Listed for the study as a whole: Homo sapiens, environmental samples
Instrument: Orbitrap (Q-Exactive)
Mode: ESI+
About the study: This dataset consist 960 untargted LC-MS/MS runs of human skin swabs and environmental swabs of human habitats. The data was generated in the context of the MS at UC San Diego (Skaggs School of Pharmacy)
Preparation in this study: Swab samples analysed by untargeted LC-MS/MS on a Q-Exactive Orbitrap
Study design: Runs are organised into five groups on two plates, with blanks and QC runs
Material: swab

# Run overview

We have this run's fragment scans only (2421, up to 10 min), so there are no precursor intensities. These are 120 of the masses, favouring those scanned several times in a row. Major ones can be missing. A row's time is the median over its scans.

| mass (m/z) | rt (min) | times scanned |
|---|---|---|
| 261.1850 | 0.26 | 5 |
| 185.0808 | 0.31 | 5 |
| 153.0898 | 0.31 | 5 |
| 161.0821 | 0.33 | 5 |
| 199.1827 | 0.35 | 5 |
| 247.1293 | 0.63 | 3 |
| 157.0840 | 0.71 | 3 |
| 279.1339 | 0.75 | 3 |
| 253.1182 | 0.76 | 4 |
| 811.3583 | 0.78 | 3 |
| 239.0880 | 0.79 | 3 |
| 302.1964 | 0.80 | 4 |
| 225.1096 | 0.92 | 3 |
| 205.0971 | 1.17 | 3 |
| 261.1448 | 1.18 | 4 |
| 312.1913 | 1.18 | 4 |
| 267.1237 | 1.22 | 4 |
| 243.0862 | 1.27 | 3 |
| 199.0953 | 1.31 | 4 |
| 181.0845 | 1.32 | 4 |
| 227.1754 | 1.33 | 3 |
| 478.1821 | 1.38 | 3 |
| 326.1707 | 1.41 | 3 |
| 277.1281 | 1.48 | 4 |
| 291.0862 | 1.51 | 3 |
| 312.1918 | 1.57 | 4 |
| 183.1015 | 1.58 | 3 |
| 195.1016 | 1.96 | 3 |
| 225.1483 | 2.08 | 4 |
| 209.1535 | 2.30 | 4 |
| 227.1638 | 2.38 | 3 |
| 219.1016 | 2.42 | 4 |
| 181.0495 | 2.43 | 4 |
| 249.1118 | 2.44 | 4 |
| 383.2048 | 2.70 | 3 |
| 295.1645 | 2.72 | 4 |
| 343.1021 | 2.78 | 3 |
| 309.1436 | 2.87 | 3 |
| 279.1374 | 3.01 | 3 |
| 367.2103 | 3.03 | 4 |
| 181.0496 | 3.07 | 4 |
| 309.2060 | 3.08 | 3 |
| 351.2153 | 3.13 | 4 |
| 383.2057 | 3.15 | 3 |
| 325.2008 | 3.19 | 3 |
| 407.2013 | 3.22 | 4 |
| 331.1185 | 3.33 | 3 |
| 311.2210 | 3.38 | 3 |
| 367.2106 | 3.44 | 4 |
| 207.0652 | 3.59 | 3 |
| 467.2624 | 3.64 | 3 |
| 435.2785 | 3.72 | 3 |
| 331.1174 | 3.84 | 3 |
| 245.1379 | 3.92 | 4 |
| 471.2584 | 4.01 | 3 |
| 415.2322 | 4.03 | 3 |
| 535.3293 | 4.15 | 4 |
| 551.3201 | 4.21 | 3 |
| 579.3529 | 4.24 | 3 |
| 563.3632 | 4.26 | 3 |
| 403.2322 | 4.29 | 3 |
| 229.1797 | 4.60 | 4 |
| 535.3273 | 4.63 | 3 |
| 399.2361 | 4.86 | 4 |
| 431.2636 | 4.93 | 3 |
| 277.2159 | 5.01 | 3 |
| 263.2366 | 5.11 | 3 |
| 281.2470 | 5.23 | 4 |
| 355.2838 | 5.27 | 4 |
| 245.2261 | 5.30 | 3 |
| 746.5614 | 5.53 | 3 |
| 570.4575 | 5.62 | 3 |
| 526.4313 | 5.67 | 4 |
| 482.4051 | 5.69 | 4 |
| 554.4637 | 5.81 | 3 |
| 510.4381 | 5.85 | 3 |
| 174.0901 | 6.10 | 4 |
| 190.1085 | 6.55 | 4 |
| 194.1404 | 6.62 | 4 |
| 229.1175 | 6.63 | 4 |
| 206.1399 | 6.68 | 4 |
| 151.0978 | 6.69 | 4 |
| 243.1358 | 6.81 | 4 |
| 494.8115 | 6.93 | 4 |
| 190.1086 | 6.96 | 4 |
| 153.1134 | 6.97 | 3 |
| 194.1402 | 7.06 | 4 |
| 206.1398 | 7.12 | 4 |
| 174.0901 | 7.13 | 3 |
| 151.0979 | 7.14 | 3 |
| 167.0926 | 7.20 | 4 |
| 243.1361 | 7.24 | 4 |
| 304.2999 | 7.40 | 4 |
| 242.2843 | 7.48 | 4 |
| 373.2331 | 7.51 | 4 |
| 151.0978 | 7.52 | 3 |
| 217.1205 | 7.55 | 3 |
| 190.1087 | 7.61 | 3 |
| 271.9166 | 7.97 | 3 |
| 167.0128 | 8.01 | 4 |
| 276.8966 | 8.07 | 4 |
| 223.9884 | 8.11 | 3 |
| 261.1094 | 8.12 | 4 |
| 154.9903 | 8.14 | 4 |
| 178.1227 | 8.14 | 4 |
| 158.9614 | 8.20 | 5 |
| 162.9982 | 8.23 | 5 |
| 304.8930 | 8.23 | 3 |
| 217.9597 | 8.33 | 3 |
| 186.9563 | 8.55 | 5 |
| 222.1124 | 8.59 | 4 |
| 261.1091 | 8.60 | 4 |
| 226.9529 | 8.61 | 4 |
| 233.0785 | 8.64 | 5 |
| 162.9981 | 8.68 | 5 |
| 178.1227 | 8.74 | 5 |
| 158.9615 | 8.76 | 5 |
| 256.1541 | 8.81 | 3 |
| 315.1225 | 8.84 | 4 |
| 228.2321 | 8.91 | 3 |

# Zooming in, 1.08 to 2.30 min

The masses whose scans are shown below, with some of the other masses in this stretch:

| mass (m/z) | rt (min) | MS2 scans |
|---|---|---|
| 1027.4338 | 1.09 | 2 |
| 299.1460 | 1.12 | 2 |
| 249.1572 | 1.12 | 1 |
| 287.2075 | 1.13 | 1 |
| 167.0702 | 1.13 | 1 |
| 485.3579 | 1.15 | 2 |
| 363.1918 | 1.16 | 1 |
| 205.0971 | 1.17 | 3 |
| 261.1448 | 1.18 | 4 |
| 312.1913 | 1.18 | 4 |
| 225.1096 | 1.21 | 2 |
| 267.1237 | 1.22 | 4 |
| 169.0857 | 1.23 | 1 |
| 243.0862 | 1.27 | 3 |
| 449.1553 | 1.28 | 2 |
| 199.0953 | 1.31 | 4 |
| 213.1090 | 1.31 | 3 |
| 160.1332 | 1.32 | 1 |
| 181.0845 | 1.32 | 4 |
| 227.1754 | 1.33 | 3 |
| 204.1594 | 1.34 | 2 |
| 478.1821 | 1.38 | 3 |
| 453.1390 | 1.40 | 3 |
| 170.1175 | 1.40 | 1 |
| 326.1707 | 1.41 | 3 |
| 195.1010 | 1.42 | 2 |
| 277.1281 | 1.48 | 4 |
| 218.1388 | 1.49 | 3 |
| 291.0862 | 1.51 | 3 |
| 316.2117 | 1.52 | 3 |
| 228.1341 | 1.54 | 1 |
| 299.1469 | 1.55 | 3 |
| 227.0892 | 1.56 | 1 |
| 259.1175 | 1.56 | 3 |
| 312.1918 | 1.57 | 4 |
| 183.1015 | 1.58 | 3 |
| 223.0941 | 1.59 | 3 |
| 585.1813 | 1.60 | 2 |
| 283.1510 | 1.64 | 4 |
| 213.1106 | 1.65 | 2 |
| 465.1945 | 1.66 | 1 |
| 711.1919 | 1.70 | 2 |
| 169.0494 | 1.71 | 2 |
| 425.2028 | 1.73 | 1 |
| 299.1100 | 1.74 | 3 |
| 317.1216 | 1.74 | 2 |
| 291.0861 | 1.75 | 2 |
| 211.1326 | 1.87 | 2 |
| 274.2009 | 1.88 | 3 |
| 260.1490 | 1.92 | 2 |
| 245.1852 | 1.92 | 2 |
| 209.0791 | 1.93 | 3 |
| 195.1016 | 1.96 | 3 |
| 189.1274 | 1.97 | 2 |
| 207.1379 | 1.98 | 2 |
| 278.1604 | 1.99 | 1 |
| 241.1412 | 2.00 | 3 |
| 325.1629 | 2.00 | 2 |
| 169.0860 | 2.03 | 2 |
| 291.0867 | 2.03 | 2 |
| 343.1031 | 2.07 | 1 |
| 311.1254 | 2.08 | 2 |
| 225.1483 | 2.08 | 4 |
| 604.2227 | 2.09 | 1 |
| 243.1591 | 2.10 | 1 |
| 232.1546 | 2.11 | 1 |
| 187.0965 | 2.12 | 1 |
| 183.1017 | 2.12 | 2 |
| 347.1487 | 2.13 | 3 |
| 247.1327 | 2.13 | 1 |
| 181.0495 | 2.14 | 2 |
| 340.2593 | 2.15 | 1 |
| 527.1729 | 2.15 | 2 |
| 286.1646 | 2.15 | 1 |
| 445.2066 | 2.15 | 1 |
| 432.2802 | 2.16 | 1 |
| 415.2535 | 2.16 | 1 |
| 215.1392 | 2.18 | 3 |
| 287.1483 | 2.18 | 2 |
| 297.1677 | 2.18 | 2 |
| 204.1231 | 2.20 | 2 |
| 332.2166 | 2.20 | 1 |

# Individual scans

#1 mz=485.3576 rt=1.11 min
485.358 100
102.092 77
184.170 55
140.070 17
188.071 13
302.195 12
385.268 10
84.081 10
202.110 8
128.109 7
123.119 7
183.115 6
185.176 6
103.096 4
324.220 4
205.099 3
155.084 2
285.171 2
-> C26H49N2O6+; most likely C26H48N2O6 as [M+H]+. No structure assigned.
Candidates for C26H48N2O6 [M+H]+, with the chance of each:
- CC1(C)CC(OC(=O)CCC(=O)OC2CC(C)(C)N(CCO)C(C)(C)C2)CC(C)(C)N1CCO 49%
- CCON1C(C)(C)CC(OC(=O)CCC(=O)OC2CC(C)(C)N(OCC)C(C)(C)C2)CC1(C)C 5%
- not listed 46%

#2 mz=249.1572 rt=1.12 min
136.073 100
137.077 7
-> The ion is C12H22N2NaO2+.

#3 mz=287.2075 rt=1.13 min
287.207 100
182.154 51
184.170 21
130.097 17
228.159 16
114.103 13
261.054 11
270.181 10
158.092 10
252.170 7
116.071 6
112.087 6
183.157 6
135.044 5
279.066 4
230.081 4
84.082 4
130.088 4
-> Assigned product ions: 184.170 C11H22NO+, 182.154 C11H20NO+, 130.097 C5H12N3O+. Formula C13H26N4O3 ([M+H]+), rings plus double bonds: 3. No structure assigned.

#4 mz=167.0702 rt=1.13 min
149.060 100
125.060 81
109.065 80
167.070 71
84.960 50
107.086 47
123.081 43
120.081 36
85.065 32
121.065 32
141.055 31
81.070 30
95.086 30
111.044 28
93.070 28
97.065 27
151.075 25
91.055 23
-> Precursor ion composition C9H11O3+; no structure assigned.

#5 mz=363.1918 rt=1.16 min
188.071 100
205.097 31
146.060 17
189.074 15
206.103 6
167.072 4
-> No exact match. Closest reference: Trp-C7:0, CCCCCCC(=O)NC(Cc1c[nH]c2ccccc12)C(=O)O ([M+H]+ 317.1860), shifted by +46.0055 (+CH2O2). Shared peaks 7, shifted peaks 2. Likely C19H26N2O5, observed as [M+H]+. The link is tentative.

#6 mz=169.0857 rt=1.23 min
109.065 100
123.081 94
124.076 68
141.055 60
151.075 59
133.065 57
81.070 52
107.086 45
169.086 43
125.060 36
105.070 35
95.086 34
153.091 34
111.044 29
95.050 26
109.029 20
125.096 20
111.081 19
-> The ion is C9H13O3+.

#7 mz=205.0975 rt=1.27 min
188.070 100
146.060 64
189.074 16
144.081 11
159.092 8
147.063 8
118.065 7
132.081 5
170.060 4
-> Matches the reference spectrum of Tryptophan. Formula C11H12N2O2, ion [M+H]+, structure c1cccc2[nH]cc(CC(N)C(=O)O)c12. Alternative with the same formula: O=C(O)CNCc1c[nH]c2ccccc12. Compound class: Indoles and derivatives.

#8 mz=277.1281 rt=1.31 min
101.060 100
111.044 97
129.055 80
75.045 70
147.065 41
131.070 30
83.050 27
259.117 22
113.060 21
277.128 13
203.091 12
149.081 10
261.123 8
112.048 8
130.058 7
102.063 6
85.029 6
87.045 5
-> The ion is C12H21O7+.

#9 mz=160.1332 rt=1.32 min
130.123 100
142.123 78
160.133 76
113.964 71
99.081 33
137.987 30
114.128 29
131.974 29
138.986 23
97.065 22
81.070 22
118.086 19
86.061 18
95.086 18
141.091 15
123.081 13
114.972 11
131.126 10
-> Peaks explained: 142.123 C8H16NO+, 130.123 C7H16NO+, 114.128 C7H16N+, 99.081 C6H11O+, 97.065 C6H9O+, 81.070 C6H9+. The ion is C8H18NO2+.

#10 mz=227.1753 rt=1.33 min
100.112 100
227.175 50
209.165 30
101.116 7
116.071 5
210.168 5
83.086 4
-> The ion is C12H23N2O2+.

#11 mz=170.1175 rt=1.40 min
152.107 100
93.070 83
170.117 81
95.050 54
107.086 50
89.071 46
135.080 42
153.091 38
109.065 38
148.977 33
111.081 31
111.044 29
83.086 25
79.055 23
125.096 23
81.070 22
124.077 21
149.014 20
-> Assigned ions: 153.091 C9H13O2+, 152.107 C9H14NO+, 135.080 C9H11O+, 107.086 C8H11+, 95.050 C6H7O+, 93.070 C7H9+. The ion is C9H16NO2+.

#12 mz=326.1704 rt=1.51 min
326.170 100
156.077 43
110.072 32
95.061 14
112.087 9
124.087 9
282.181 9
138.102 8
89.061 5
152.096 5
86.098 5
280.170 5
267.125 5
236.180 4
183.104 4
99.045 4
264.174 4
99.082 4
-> C15H24N3O5+; most likely C15H23N3O5 as [M+H]+. No structure assigned.
Candidates for C15H23N3O5 [M+H]+, with the chance of each:
- O=C(O)CCCCCCCC(=O)NC(Cc1cnc[nH]1)C(=O)O (in silico) 15%
- not listed 85%

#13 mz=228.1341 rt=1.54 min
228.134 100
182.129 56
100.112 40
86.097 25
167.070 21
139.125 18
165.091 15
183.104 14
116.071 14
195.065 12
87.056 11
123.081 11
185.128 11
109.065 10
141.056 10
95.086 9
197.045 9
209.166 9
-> Fragments: 182.129 C9H16N3O+, 100.112 C6H14N+, 86.097 C5H12N+. C10H18N3O3+; most likely C10H17N3O3 as [M+H]+. No structure assigned.

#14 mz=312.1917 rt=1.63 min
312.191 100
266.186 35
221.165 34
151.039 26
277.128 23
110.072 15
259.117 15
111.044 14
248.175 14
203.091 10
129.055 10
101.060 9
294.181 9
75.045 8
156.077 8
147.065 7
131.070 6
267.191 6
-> C15H26N3O4+; most likely C15H25N3O4 as [M+H]+. No structure assigned. A better scan would help confirm this.
Candidates for C15H25N3O4 [M+H]+, with the chance of each:
- CC(C)CCCC(O)CC(=O)NC(Cc1cnc[nH]1)C(=O)O (in silico) 7%
- 3-hydroxynonanoyl histidine, CCCCCCC(O)CC(=O)NC(Cc1cnc[nH]1)C(=O)O (in silico) 4%
- CCCCCC(O)CCC(=O)NC(Cc1cnc[nH]1)C(=O)O (in silico) 3%
- not listed 86%

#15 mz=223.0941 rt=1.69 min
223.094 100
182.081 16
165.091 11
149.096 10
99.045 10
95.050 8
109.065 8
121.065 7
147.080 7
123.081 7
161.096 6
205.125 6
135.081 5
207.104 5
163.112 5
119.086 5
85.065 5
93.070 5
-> Fragment formulas: 165.091 C10H13O2+, 149.096 C10H13O+, 99.045 C5H7O2+. C10H16NaO4+; most likely C10H16O4 as [M+Na]+. No structure assigned.

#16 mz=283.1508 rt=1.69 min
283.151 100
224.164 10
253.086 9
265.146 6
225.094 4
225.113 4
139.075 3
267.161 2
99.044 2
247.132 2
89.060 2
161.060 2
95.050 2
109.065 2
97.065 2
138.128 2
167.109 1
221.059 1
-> Ion formula probably C13H24NaO5+. A better scan would help confirm this.

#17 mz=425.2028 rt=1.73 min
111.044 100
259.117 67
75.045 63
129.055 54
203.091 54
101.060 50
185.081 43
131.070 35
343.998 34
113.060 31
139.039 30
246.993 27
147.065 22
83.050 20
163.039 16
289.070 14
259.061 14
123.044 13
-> Tentative formulas, best first: C18H33O11+ 0.34. Small ions: 113.060 C6H9O2+, 111.044 C6H7O2+, 101.060 C5H9O2+, 83.050 C5H7O+, 75.045 C3H7O2+.

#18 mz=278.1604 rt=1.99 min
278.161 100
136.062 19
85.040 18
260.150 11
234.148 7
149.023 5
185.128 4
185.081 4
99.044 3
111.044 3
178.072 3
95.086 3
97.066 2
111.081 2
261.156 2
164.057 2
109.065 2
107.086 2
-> Ion formula probably C12H24NO6+. This ion alone may not settle the call.

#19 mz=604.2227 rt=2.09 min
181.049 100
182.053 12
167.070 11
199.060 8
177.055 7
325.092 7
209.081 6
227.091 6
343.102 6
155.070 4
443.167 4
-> C26H38NO15+; most likely C26H34O15 as [M+NH4]+. No structure assigned. Likely class: Tannins.
Candidates for C26H34O15 [M+NH4]+, with the chance of each:
- COc1cc(C(=O)OCC2OC(OC(CO)C(O)c3cc(OC)c(O)c(OC)c3)C(O)C(O)C2O)cc(OC)c1O 45%
- COc1cc(C(=O)OCC2OC(Oc3c(OC)cc(C(O)C(O)CO)cc3OC)C(O)C(O)C2O)cc(OC)c1O (in silico) 10%
- not listed 45%

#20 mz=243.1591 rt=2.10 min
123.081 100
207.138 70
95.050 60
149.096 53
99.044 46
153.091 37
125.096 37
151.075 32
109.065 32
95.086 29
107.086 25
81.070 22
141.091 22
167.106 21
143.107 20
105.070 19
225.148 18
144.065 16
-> C13H23O4+; most likely C13H22O4 as [M+H]+. No structure assigned.

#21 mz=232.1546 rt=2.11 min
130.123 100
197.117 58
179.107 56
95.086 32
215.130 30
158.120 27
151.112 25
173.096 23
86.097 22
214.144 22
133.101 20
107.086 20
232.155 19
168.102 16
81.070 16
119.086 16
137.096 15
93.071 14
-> Ion formula probably C11H22NO4+.

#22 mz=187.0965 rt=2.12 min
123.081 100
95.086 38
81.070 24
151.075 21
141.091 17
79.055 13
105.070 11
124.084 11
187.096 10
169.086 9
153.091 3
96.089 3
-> The ion is C9H15O4+.

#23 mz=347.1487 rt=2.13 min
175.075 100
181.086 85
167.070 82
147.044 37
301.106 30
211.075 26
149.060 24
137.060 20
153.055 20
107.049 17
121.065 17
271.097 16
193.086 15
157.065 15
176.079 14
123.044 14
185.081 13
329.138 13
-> The ion is C19H23O6+.

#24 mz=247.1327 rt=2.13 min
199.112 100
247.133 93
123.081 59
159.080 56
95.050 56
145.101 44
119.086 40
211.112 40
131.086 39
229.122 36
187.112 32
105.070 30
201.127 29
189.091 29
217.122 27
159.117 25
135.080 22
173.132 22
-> The ion is C15H19O3+.

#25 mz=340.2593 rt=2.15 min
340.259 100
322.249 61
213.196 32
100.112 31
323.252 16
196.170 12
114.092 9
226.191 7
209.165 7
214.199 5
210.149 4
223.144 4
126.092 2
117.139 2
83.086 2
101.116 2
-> The ion is C18H34N3O3+.

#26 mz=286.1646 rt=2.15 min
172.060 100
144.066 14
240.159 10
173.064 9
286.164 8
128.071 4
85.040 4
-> C14H24NO5+; most likely C14H23NO5 as [M+H]+. No structure assigned. Likely class: Carboxylic acids and derivatives.

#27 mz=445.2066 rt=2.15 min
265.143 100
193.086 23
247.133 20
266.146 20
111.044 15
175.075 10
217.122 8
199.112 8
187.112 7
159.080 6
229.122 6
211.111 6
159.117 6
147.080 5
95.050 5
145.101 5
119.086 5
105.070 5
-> C21H32O10, [M+H]+, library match (level 2). SMILES CC12CC(OC3OC(CO)C(O)C(O)C3O)CC(C)(CO1)C2(O)C=CC(C)=CC(=O)O Regioisomers cannot be ruled out by MS2. Class: Prenol lipids.

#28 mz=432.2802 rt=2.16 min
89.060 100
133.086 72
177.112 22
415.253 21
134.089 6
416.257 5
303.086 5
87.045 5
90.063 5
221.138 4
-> [M+NH4]+ of C18H38O10, probably Nonaethylene glycol, OCCOCCOCCOCCOCCOCCOCCOCCOCCO.
Candidates for C18H38O10 [M+NH4]+, with the chance of each:
- Nonaethylene glycol, OCCOCCOCCOCCOCCOCCOCCOCCOCCO 87%
- not listed 13%

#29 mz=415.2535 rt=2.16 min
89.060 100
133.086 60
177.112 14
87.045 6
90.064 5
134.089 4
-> Elutes with scan 28, and the two masses fit one molecule, C18H38O10, as [M+NH4]+ there and [M+H]+ here. Assigned ions: 177.112 C8H17O4+, 133.086 C6H13O3+, 89.060 C4H9O2+, 87.045 C4H7O2+. [M+H]+ of C18H38O10. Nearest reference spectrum Nonaethylene glycol, OCCOCCOCCOCCOCCOCCOCCOCCOCCO; the fit is partial, so an isomer is as likely. Compound class: Organooxygen compounds.

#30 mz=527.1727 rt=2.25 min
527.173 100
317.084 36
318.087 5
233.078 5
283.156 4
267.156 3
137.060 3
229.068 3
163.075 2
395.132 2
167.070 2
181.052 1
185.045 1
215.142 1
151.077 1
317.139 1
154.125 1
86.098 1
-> C22H32NaO13+; most likely C22H32O13 as [M+Na]+. No structure assigned.
Candidates for C22H32O13 [M+Na]+, with the chance of each:
- COc1cc(C=CCO)cc(OC)c1OC1OC(COC2OCC(O)(CO)C2O)C(O)C(O)C1O 17%
- not listed 83%

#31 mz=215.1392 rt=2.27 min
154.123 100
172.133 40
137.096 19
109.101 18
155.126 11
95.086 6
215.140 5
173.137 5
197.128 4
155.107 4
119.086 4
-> The ion is C10H19N2O3+.

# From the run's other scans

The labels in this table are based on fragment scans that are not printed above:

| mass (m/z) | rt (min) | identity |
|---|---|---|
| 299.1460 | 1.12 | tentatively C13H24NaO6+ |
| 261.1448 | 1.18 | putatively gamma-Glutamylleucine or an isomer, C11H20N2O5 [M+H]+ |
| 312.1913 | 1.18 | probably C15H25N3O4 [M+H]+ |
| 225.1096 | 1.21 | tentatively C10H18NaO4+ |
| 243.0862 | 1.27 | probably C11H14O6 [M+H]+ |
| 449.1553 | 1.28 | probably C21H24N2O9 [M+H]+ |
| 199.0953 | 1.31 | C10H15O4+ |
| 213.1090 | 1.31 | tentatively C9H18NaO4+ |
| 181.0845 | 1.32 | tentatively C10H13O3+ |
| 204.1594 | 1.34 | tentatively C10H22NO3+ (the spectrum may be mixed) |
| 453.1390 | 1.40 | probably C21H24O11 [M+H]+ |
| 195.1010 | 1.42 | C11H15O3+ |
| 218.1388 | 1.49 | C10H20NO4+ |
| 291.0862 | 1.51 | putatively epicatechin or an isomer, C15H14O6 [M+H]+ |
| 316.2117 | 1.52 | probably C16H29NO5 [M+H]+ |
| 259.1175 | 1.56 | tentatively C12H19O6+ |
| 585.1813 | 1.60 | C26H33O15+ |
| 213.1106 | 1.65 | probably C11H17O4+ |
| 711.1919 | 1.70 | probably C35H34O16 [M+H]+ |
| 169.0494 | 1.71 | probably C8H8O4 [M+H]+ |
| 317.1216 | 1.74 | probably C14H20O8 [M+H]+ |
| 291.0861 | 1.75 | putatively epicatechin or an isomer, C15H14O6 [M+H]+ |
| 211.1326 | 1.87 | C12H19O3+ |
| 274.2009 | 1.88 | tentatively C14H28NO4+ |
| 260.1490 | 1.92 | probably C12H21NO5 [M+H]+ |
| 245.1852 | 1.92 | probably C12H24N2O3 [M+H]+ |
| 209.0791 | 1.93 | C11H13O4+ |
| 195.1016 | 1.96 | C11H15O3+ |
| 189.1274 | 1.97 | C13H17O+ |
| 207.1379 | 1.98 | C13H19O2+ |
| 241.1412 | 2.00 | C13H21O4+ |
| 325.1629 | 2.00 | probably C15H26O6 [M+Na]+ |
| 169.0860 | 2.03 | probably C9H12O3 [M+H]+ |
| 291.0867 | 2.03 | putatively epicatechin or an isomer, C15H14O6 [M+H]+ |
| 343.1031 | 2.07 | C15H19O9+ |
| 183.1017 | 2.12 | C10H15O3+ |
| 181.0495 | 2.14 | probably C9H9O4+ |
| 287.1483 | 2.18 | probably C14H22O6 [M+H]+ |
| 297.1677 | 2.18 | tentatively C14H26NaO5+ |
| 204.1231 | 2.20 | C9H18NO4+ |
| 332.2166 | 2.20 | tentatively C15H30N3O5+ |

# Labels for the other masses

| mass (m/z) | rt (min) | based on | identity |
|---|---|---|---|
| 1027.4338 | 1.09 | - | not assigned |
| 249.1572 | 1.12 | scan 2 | C12H22N2NaO2+ |
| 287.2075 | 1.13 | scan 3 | probably C13H26N4O3 [M+H]+ |
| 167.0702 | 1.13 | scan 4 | C9H11O3+ |
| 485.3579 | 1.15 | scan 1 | probably C26H48N2O6 [M+H]+ |
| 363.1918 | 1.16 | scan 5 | probably C19H26N2O5 [M+H]+ |
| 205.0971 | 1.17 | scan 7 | putatively Tryptophan or an isomer, C11H12N2O2 [M+H]+ |
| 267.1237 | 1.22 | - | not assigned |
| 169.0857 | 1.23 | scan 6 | C9H13O3+ |
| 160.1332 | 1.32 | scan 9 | C8H18NO2+ |
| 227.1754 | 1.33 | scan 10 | C12H23N2O2+ |
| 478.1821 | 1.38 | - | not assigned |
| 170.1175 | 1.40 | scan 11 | C9H16NO2+ |
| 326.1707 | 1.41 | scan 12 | probably C15H23N3O5 [M+H]+ |
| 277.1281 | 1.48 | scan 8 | C12H21O7+ |
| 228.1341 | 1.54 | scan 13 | probably C10H17N3O3 [M+H]+ |
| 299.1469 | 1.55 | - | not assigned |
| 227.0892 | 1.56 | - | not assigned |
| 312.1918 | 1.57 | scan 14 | probably C15H25N3O4 [M+H]+ |
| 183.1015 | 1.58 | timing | probably [M+H-H2O]+ of the molecule that gives 223.0941 (C10H16O4) |
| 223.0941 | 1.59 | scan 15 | probably C10H16O4 [M+Na]+ |
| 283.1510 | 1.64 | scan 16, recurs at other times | tentatively C13H24NaO5+ (perhaps background, or a peak's tail) |
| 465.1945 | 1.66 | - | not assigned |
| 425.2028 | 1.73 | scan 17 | not assigned |
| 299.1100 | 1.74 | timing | probably [M+H-H2O]+ of the molecule that gives 317.1216 (C14H20O8) |
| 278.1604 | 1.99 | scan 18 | tentatively C12H24NO6+ |
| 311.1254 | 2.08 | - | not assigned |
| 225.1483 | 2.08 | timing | probably [M+H-H2O]+ of the molecule that gives 243.1591 (C13H22O4) |
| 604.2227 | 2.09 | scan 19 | probably C26H34O15 [M+NH4]+ |
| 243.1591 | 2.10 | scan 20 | probably C13H22O4 [M+H]+ |
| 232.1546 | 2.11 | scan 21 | tentatively C11H22NO4+ |
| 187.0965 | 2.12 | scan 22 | C9H15O4+ |
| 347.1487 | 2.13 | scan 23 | C19H23O6+ |
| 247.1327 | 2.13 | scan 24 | C15H19O3+ |
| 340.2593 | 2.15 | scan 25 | C18H34N3O3+ |
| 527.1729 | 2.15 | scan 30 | probably C22H32O13 [M+Na]+ |
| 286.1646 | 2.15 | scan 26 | probably C14H23NO5 [M+H]+ |
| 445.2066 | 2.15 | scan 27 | putatively CC(C=CC1(O)C2(C)COC1(C)CC(OC1OC(CO)C(O)C(O)C1O)C2)=CC(=O)O or an isomer, C21H32O10 [M+H]+ |
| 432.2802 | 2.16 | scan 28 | likely Nonaethylene glycol, C18H38O10 [M+NH4]+, usually a lab contaminant |
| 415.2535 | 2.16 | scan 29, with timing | probably [M+H]+ of the molecule that gives 432.2802 (likely Nonaethylene glycol), usually a lab contaminant |
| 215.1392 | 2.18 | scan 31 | C10H19N2O3+ |

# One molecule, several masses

- At 1.59 min, 2 masses probably come from one molecule, C10H16O4: 223.0941 [M+Na]+ and 183.1015 [M+H-H2O]+.
- At 1.74 min, 2 masses probably come from one molecule, C14H20O8: 317.1216 [M+H]+ and 299.1100 [M+H-H2O]+.
- At 2.10 min, 2 masses probably come from one molecule, C13H22O4: 243.1591 [M+H]+ and 225.1483 [M+H-H2O]+.
- At 2.16 min, 2 masses probably come from one molecule, likely Nonaethylene glycol (C18H38O10), usually a lab contaminant: 432.2802 [M+NH4]+ and 415.2535 [M+H]+.